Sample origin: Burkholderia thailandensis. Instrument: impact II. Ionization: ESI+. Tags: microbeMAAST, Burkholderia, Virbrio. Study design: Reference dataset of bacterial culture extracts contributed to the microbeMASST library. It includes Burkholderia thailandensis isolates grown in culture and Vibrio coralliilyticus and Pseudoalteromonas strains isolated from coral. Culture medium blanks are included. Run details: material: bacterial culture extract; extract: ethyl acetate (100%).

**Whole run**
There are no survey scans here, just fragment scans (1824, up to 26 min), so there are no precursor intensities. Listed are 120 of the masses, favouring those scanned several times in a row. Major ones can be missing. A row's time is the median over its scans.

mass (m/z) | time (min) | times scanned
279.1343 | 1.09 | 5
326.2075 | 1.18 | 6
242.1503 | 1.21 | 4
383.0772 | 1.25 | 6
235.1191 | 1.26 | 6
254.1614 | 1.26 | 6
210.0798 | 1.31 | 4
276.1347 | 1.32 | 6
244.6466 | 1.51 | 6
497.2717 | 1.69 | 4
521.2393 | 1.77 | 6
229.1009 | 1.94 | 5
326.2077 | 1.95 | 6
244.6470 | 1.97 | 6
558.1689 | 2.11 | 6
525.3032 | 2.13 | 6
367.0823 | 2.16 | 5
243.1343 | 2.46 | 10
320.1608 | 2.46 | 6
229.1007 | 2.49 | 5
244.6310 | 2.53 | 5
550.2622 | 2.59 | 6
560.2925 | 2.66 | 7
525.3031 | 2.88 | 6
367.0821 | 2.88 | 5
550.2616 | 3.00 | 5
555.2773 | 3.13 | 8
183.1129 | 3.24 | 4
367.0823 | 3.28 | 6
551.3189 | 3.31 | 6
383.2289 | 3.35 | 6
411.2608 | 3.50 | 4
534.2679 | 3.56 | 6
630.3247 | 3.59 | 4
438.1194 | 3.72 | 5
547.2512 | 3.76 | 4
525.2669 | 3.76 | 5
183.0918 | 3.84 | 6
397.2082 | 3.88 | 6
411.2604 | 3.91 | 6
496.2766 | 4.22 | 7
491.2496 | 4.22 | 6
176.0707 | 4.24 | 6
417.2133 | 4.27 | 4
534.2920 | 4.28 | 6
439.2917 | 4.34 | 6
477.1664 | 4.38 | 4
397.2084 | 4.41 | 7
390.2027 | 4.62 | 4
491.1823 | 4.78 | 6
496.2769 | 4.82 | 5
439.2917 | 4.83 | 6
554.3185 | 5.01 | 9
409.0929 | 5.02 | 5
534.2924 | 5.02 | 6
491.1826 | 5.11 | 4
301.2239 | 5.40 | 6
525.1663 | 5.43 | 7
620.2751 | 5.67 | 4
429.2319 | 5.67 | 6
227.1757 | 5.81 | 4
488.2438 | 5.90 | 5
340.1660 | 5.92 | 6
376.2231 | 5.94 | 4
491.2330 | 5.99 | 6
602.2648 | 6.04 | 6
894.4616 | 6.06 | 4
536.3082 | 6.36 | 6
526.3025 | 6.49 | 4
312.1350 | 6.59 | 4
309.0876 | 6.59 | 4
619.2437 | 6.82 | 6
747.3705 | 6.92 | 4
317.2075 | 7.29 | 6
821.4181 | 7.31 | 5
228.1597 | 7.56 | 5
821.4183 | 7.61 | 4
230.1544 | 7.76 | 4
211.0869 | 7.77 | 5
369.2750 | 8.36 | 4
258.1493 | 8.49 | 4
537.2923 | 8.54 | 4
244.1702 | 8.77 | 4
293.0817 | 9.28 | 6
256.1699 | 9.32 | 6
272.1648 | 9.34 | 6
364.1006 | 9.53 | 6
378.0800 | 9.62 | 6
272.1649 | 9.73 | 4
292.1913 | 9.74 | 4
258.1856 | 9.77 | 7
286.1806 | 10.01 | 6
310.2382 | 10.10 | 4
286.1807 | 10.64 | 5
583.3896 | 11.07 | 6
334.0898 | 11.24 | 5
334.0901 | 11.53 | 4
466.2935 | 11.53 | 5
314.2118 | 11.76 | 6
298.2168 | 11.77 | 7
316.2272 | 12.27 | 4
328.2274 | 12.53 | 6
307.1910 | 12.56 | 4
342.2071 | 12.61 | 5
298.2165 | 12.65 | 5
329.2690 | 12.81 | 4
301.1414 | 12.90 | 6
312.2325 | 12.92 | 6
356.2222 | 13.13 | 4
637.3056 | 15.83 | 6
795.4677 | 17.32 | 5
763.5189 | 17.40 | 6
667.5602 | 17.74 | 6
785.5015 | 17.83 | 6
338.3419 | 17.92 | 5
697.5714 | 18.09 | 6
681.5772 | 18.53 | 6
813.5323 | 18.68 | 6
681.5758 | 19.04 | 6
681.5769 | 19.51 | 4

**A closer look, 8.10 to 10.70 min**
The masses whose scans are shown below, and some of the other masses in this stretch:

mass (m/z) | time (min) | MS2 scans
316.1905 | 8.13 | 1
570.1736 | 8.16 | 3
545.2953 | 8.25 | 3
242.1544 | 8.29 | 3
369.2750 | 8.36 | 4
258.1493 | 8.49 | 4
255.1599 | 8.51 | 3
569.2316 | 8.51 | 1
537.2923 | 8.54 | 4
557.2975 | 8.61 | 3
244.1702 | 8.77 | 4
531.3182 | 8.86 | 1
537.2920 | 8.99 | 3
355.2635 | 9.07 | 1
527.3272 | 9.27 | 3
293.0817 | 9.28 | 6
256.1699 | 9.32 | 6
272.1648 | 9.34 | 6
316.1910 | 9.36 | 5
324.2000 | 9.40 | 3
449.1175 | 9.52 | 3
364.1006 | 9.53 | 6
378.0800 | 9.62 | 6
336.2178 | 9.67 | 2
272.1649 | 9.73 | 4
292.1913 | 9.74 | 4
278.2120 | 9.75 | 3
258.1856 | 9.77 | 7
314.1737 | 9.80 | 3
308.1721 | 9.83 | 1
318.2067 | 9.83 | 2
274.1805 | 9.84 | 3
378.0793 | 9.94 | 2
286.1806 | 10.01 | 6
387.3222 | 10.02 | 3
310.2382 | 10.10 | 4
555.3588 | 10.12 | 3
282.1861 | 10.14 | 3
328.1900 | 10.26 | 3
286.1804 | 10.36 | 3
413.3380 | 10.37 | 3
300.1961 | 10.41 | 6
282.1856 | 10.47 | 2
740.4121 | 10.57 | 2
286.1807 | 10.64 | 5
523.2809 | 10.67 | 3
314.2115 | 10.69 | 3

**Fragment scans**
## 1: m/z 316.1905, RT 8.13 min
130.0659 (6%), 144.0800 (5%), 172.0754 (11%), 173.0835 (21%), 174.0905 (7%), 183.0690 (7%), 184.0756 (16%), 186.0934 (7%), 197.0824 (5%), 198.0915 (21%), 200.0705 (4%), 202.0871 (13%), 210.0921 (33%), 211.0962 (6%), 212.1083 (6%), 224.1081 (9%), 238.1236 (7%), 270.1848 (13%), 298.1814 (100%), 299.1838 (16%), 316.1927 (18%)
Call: C19H26NO3+; most likely C19H25NO3 as [M+H]+. No structure assigned.

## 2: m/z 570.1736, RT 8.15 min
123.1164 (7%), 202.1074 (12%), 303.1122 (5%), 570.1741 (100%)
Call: C23H37N3NaO6S3+; most likely C23H37N3O6S3 as [M+Na]+. No structure assigned. Class: Peptidomimetics. Another ion of the same compound would help confirm this.
Fragment ions:
570.1741 precursor
303.1122 C19H15N2O2+
202.1074 C9H16NO4+
123.1164 C9H15+

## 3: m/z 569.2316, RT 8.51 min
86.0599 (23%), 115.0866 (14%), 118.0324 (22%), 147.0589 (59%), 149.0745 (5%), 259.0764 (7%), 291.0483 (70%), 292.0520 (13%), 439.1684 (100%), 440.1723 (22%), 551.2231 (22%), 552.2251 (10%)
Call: Formula candidates: C30H37N2O7S+ 0.55. If right, neutral C30H36N2O7S, [M+H]+. If C30H37N2O7S+: fragments: 551.2231 C30H35N2O6S+, 439.1684 C24H27N2O4S+, 291.0483 C18H11O2S+, 149.0745 C5H13N2OS+, 147.0589 C5H11N2OS+, 118.0324 C4H8NOS+, 115.0866 C5H11N2O+, 86.0599 C4H8NO+. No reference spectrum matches.

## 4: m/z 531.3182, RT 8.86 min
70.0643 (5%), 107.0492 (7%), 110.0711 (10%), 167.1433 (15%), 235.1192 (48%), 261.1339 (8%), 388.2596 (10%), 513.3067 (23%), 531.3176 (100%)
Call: Tentative composition C28H43N4O6+.
Fragment ions:
531.3176 precursor
513.3067 C28H41N4O5+ (loss of H2O)
388.2596 C22H34N3O3+
235.1192 C11H15N4O2+
167.1433 C11H19O+
110.0711 C5H8N3+
107.0492 C7H7O+
70.0643 C4H8N+

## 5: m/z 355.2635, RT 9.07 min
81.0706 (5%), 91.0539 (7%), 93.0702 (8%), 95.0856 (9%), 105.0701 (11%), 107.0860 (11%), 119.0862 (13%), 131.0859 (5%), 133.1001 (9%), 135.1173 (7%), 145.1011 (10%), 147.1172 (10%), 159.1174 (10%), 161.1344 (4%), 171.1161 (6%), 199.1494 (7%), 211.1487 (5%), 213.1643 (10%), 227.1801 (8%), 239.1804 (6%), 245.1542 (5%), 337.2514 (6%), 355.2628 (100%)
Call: C24H35O2+; most likely C24H38O4 as [M+H-2H2O]+. No structure assigned. Class: Steroids and steroid derivatives.
Candidates for C24H38O4 [M+H-2H2O]+, with the chance of each:
Apocholic acid, CC(CCC(=O)O)C1CCC2=C3CCC4CC(O)CCC4(C)C3CC(O)C21C, p=19%
CC(CCC(=O)O)C1CCC2C3C(O)CC4CCC=CC4(C)C3CC(O)C12C, p=11%
something else, p=70%
Fragment ions:
355.2628 precursor
337.2514 C24H33O+ (loss of H2O)
245.1542 C16H21O2+
239.1804 C18H23+
227.1801 C17H23+
213.1643 C16H21+
211.1487 C16H19+
171.1161 C13H15+
159.1174 C12H15+
147.1172 C11H15+
145.1011 C11H13+
135.1173 C10H15+
131.0859 C10H11+
119.0862 C9H11+
107.0860 C8H11+
105.0701 C8H9+
95.0856 C7H11+
93.0702 C7H9+
91.0539 C7H7+
81.0706 C6H9+

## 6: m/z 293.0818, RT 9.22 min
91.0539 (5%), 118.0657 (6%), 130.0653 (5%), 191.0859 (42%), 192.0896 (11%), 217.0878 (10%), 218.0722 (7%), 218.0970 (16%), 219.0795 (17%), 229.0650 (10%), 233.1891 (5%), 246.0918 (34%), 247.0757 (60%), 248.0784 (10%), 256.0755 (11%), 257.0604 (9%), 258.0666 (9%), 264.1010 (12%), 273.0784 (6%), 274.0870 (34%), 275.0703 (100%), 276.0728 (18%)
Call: Losses from the precursor: H2O to 275.0703, CH2O2 to 247.0757, CH2O2 + H2O to 229.0650. Formula candidates: C18H13O4+ 0.82. If right, neutral C18H12O4, [M+H]+. If C18H13O4+: fragments: 275.0703 C18H11O3+, 247.0757 C17H11O2+, 229.0650 C17H9O+, 219.0795 C16H11O+, 191.0859 C15H11+, 91.0539 C7H7+. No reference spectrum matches.

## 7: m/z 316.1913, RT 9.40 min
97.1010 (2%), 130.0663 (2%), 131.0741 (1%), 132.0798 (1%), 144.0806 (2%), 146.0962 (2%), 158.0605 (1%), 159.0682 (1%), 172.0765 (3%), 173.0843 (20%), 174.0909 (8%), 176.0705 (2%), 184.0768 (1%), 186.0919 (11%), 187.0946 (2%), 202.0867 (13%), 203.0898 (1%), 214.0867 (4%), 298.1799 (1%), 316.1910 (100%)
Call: C19H26NO3+; most likely C19H25NO3 as [M+H]+. No structure assigned. Class: Quinolines and derivatives.
Fragment ions:
316.1910 precursor
298.1799 C19H24NO2+ (loss of H2O)
214.0867 C13H12NO2+
202.0867 C12H12NO2+
186.0919 C12H12NO+
176.0705 C10H10NO2+
174.0909 C11H12NO+
173.0843 C11H11NO+•
172.0765 C11H10NO+
146.0962 C10H12N+
144.0806 C10H10N+
132.0798 C9H10N+
97.1010 C7H13+

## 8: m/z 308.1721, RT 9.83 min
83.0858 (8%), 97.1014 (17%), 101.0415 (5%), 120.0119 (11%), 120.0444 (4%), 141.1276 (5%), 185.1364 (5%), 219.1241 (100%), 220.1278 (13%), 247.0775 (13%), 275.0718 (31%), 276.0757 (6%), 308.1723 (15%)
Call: Tentative composition C14H30NO2S2+.
Candidates for C14H29NO2S2 [M+H]+, with the chance of each:
CCCCCCCCCCCSSCC(N)C(=O)O (in silico), p=20%
something else, p=80%
Fragment ions:
308.1723 precursor
219.1241 C11H23S2+ (loss of C3H7NO2)
185.1364 C11H21S+
141.1276 C9H17O+
120.0119 C3H6NO2S+
101.0415 C5H9S+
97.1014 C7H13+
83.0858 C6H11+

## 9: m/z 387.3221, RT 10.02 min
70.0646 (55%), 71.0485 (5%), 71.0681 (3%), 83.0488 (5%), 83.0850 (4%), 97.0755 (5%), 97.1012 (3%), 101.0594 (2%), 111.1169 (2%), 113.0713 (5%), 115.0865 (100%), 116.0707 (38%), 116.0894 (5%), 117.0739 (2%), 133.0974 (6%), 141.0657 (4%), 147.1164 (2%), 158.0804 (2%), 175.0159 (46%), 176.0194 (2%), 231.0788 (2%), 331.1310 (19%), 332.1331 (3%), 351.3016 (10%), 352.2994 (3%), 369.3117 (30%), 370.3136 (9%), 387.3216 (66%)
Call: Tentatively 3-hydroxyhexadecanoyl ornithine, CCCCCCCCCCCCCC(O)CC(=O)NC(CCCN)C(=O)O or a related isomer (C21H42N2O4, [M+H]+). Class: Carboxylic acids and derivatives.
Fragment ions:
387.3216 precursor
369.3117 C21H41N2O3+ (loss of H2O)
351.3016 C21H39N2O2+ (loss of 2 H2O)
133.0974 C5H13N2O2+
116.0707 C5H10NO2+
115.0865 C5H11N2O+
113.0713 C5H9N2O+
97.0755 C5H9N2+
83.0850 C6H11+
83.0488 C5H7O+
71.0485 C4H7O+
70.0646 C4H8N+

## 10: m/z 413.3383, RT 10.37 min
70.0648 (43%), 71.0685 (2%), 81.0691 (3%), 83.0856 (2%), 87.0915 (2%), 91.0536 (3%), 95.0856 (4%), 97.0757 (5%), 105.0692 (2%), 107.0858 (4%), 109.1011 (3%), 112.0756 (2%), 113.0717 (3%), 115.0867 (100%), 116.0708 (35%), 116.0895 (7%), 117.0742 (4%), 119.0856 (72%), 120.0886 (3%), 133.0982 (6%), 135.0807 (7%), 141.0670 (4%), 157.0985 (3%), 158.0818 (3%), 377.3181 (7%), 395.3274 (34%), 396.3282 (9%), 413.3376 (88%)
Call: C23H45N2O4+; most likely C23H44N2O4 as [M+H]+. No structure assigned. Class: Carboxylic acids and derivatives.
Fragment ions:
413.3376 precursor
395.3274 C23H43N2O3+ (loss of H2O)
135.0807 C9H11O+
119.0856 C9H11+
116.0708 C5H10NO2+
115.0867 C5H11N2O+
97.0757 C5H9N2+
70.0648 C4H8N+

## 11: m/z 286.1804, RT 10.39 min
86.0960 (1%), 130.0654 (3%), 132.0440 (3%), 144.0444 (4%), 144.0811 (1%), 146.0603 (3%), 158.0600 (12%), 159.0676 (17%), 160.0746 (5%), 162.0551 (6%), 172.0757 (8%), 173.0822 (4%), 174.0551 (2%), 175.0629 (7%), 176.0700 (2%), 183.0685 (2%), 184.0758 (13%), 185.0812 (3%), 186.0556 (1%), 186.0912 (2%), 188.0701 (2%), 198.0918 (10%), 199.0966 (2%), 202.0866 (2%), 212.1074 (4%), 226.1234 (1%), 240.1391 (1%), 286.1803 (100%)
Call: [M+H]+ of C18H23NO2; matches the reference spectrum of CCCCCC=CCc1c(C)c(O)c2ccccc2[n+]1[O-].
Fragment ions:
286.1803 precursor
240.1391 C16H18NO+ (loss of C2H6O)
226.1234 C15H16NO+ (loss of C3H8O)
212.1074 C14H14NO+ (loss of C4H10O)
202.0866 C12H12NO2+ (loss of C6H12)
198.0918 C13H12NO+ (loss of C5H12O)
188.0701 C11H10NO2+ (*Cc1c(C)c(O)c2ccccc2[n+]1[O-])
186.0912 C12H12NO+
186.0556 C11H8NO2+
184.0758 C12H10NO+
183.0685 C12H9NO+•
176.0700 C10H10NO2+ (*c1c(C)c(O)c2ccccc2[n+]1[O-])
175.0629 C10H9NO2+•
174.0551 C10H8NO2+ (*c1c(C)c(O)c2ccccc2[n+]1[O-])
172.0757 C11H10NO+
162.0551 C9H8NO2+
159.0676 C10H9NO+•
158.0600 C10H8NO+
146.0603 C9H8NO+
144.0811 C10H10N+
144.0444 C9H6NO+
132.0440 C8H6NO+
130.0654 C9H8N+

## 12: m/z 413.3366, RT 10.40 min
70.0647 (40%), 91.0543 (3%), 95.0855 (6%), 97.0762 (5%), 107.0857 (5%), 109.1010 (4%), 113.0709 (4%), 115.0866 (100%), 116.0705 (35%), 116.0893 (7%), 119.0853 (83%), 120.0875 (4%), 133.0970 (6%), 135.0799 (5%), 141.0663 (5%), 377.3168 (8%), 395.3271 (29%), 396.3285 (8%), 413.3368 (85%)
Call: C23H45N2O4+; most likely C23H44N2O4 as [M+H]+. No structure assigned. Class: Carboxylic acids and derivatives.
Fragment ions:
413.3368 precursor
395.3271 C23H43N2O3+ (loss of H2O)
377.3168 C23H41N2O2+ (loss of 2 H2O)
141.0663 C6H9N2O2+
135.0799 C9H11O+
133.0970 C5H13N2O2+
119.0853 C9H11+
116.0705 C5H10NO2+
115.0866 C5H11N2O+
113.0709 C5H9N2O+
107.0857 C8H11+
97.0762 C5H9N2+
95.0855 C7H11+
70.0647 C4H8N+

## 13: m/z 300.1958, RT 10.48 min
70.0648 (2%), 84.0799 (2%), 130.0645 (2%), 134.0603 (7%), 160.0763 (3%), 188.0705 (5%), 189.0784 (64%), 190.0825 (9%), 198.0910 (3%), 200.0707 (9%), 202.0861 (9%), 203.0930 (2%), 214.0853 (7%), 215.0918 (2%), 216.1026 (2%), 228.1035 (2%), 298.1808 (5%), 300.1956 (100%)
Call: C19H26NO2+; most likely C19H25NO2 as [M+H]+. No structure assigned. Class: Quinolines and derivatives.
Fragment ions:
300.1956 precursor
214.0853 C13H12NO2+ (loss of C6H14)
202.0861 C12H12NO2+ (loss of C7H14)
200.0707 C12H10NO2+
198.0910 C13H12NO+
189.0784 C11H11NO2+•
188.0705 C11H10NO2+
160.0763 C10H10NO+
134.0603 C8H8NO+

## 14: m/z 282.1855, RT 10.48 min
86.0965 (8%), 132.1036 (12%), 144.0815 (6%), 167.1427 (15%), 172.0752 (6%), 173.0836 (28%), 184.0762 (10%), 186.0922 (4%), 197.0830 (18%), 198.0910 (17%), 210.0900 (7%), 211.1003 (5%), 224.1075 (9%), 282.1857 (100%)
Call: C19H24NO+ fits the precursor's mass; [M+H]+ of C19H23NO. Structure not assigned.
Fragment ions:
282.1857 precursor
224.1075 C15H14NO+ (loss of C4H10)
198.0910 C13H12NO+ (loss of C6H12)
197.0830 C13H11NO+•
186.0922 C12H12NO+ (loss of C7H12)
184.0762 C12H10NO+ (loss of C7H14)
173.0836 C11H11NO+•
172.0752 C11H10NO+
167.1427 C11H19O+
144.0815 C10H10N+
86.0965 C5H12N+

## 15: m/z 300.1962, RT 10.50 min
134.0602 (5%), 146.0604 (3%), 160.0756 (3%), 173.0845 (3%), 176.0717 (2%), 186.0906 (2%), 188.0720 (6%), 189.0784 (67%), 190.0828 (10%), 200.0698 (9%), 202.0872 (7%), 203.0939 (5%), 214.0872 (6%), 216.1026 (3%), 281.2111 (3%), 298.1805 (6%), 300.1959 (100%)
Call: C19H26NO2+; most likely C19H25NO2 as [M+H]+. No structure assigned. Class: Quinolines and derivatives.
Fragment ions:
300.1959 precursor
216.1026 C13H14NO2+ (loss of C6H12)
214.0872 C13H12NO2+ (loss of C6H14)
202.0872 C12H12NO2+ (loss of C7H14)
200.0698 C12H10NO2+
189.0784 C11H11NO2+•
160.0756 C10H10NO+
146.0604 C9H8NO+
134.0602 C8H8NO+

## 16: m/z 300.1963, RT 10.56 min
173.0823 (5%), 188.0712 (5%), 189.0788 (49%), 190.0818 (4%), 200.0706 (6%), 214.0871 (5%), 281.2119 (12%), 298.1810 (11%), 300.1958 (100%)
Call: Tentative composition C19H26NO2+.
Candidates for C19H25NO2 [M+H]+, with the chance of each:
1-hydroxy-3-methyl-2-[(E)-non-2-enyl]quinolin-4-one, CCCCCCC=CCc1c(C)c(=O)c2ccccc2n1O, p=45%
something else, p=55%
Fragment ions:
300.1958 precursor
214.0871 C13H12NO2+ (loss of C6H14)
200.0706 C12H10NO2+
189.0788 C11H11NO2+•
188.0712 C11H10NO2+

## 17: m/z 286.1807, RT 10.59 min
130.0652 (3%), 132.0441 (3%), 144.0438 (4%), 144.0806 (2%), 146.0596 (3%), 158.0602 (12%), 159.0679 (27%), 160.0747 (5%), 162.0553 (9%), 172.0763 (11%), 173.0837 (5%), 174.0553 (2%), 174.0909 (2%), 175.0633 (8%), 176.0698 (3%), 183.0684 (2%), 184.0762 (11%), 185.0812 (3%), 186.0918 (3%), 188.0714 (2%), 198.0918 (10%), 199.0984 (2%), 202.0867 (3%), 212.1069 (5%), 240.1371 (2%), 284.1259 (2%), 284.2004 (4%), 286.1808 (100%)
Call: [M+H]+ of C18H23NO2; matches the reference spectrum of CCCCCC=CCc1c(C)c(O)c2ccccc2[n+]1[O-].
Fragment ions:
286.1808 precursor
212.1069 C14H14NO+ (loss of C4H10O)
202.0867 C12H12NO2+ (loss of C6H12)
198.0918 C13H12NO+ (loss of C5H12O)
188.0714 C11H10NO2+ (*Cc1c(C)c(O)c2ccccc2[n+]1[O-])
186.0918 C12H12NO+
184.0762 C12H10NO+
176.0698 C10H10NO2+ (*c1c(C)c(O)c2ccccc2[n+]1[O-])
175.0633 C10H9NO2+•
174.0909 C11H12NO+
174.0553 C10H8NO2+ (*c1c(C)c(O)c2ccccc2[n+]1[O-])
173.0837 C11H11NO+•
172.0763 C11H10NO+
162.0553 C9H8NO2+
160.0747 C10H10NO+
159.0679 C10H9NO+•
158.0602 C10H8NO+
146.0596 C9H8NO+
144.0806 C10H10N+
144.0438 C9H6NO+
132.0441 C8H6NO+
130.0652 C9H8N+

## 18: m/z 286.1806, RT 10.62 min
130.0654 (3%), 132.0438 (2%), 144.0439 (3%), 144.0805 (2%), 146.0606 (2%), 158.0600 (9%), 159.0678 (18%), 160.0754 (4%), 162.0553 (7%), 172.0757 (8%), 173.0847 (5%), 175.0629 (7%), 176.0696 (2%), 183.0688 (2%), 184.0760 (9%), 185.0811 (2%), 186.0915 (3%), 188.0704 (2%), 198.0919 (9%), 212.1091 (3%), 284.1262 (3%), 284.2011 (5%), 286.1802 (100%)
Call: Level 2: C18H23NO2 | [M+H]+ | CCCCCC=CCc1c(C)c(O)c2ccccc2[n+]1[O-].
Fragment ions:
286.1802 precursor
198.0919 C13H12NO+ (loss of C5H12O)
188.0704 C11H10NO2+ (*Cc1c(C)c(O)c2ccccc2[n+]1[O-])
186.0915 C12H12NO+
184.0760 C12H10NO+
176.0696 C10H10NO2+ (*c1c(C)c(O)c2ccccc2[n+]1[O-])
175.0629 C10H9NO2+•
172.0757 C11H10NO+
162.0553 C9H8NO2+
160.0754 C10H10NO+
159.0678 C10H9NO+•
158.0600 C10H8NO+
146.0606 C9H8NO+
144.0805 C10H10N+
144.0439 C9H6NO+
132.0438 C8H6NO+
130.0654 C9H8N+

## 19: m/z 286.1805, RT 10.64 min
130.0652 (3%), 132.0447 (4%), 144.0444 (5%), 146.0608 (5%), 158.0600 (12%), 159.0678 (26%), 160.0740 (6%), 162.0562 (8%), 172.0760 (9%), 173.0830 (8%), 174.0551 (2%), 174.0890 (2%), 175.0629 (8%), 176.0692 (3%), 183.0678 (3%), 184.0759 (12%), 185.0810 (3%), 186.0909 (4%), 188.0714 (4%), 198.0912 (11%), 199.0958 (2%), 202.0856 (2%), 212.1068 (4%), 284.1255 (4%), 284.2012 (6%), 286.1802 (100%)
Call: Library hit: CCCCCC=CCc1c(C)c(O)c2ccccc2[n+]1[O-]; C18H23NO2; [M+H]+.
Fragment ions:
286.1802 precursor
212.1068 C14H14NO+ (loss of C4H10O)
202.0856 C12H12NO2+ (loss of C6H12)
198.0912 C13H12NO+ (loss of C5H12O)
188.0714 C11H10NO2+ (*Cc1c(C)c(O)c2ccccc2[n+]1[O-])
186.0909 C12H12NO+
184.0759 C12H10NO+
183.0678 C12H9NO+•
175.0629 C10H9NO2+•
174.0551 C10H8NO2+ (*c1c(C)c(O)c2ccccc2[n+]1[O-])
173.0830 C11H11NO+•
172.0760 C11H10NO+
159.0678 C10H9NO+•
158.0600 C10H8NO+
146.0608 C9H8NO+
144.0444 C9H6NO+
132.0447 C8H6NO+
130.0652 C9H8N+

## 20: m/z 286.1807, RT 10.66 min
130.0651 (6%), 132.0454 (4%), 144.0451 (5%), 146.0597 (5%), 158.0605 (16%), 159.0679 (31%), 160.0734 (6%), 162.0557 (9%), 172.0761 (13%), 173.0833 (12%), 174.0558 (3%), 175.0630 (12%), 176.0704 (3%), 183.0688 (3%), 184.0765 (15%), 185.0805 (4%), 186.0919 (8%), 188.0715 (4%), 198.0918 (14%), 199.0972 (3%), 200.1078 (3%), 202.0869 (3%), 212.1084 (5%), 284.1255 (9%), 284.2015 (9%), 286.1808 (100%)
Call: C18H23NO2, [M+H]+, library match (level 2). SMILES CCCCCC=CCc1c(C)c(O)c2ccccc2[n+]1[O-].
Fragment ions:
286.1808 precursor
202.0869 C12H12NO2+ (loss of C6H12)
200.1078 C13H14NO+ (loss of C5H10O)
198.0918 C13H12NO+ (loss of C5H12O)
188.0715 C11H10NO2+ (*Cc1c(C)c(O)c2ccccc2[n+]1[O-])
186.0919 C12H12NO+
184.0765 C12H10NO+
176.0704 C10H10NO2+ (*c1c(C)c(O)c2ccccc2[n+]1[O-])
175.0630 C10H9NO2+•
174.0558 C10H8NO2+ (*c1c(C)c(O)c2ccccc2[n+]1[O-])
173.0833 C11H11NO+•
172.0761 C11H10NO+
162.0557 C9H8NO2+
159.0679 C10H9NO+•
158.0605 C10H8NO+
146.0597 C9H8NO+
144.0451 C9H6NO+
130.0651 C9H8N+

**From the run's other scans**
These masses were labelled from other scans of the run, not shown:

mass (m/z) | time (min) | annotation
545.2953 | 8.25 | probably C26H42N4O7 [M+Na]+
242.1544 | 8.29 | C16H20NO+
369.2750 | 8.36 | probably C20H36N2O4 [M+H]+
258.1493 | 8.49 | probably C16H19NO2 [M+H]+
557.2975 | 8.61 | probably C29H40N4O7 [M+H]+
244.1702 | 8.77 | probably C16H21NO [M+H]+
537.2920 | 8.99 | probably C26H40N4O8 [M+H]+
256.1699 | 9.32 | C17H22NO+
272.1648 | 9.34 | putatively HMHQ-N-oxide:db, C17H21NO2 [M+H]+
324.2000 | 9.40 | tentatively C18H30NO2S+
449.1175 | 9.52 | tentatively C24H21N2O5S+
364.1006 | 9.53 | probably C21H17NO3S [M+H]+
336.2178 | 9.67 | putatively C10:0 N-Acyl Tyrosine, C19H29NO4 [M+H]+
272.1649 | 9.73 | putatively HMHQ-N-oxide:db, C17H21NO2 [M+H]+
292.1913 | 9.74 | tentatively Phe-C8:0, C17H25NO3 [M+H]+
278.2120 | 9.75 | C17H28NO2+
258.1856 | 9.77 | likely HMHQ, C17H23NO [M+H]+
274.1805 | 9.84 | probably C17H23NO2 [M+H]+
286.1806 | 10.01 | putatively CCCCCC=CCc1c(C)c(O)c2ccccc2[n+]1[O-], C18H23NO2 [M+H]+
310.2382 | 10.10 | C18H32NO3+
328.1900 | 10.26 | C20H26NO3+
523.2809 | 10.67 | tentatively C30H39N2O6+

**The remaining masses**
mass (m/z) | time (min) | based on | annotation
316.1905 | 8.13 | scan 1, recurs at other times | probably C19H25NO3 [M+H]+ (perhaps background, or a peak's tail)
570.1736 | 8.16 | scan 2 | probably C23H37N3O6S3 [M+Na]+
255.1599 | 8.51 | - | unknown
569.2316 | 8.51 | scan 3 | unknown
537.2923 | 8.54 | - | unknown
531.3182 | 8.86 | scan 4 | tentatively C28H43N4O6+
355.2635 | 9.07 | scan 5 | probably C24H38O4 [M+H-2H2O]+
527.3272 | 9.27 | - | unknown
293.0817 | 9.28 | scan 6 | unknown
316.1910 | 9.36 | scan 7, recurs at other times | probably C19H25NO3 [M+H]+ (perhaps background, or a peak's tail)
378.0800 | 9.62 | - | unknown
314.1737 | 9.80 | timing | probably [M+Na]+ of the molecule that gives 292.1913 (tentatively Phe-C8:0)
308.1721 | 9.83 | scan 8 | tentatively C14H30NO2S2+
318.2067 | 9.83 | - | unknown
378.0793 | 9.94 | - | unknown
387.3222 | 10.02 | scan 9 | tentatively 3-hydroxyhexadecanoyl ornithine or an isomer, C21H42N2O4 [M+H]+
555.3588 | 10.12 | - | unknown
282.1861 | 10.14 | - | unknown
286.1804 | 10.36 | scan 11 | putatively CCCCCC=CCc1c(C)c(O)c2ccccc2[n+]1[O-], C18H23NO2 [M+H]+
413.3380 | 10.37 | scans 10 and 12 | probably C23H44N2O4 [M+H]+
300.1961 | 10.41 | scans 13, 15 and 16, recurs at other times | probably C19H25NO2 [M+H]+ (perhaps background, or a peak's tail)
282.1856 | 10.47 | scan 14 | probably C19H23NO [M+H]+
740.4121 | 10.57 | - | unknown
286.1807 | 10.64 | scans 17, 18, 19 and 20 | putatively CCCCCC=CCc1c(C)c(O)c2ccccc2[n+]1[O-], C18H23NO2 [M+H]+
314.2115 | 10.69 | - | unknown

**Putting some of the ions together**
- At 9.74 min, 2 masses probably come from one molecule, tentatively Phe-C8:0 (C17H25NO3): 292.1913 [M+H]+ and 314.1737 [M+Na]+.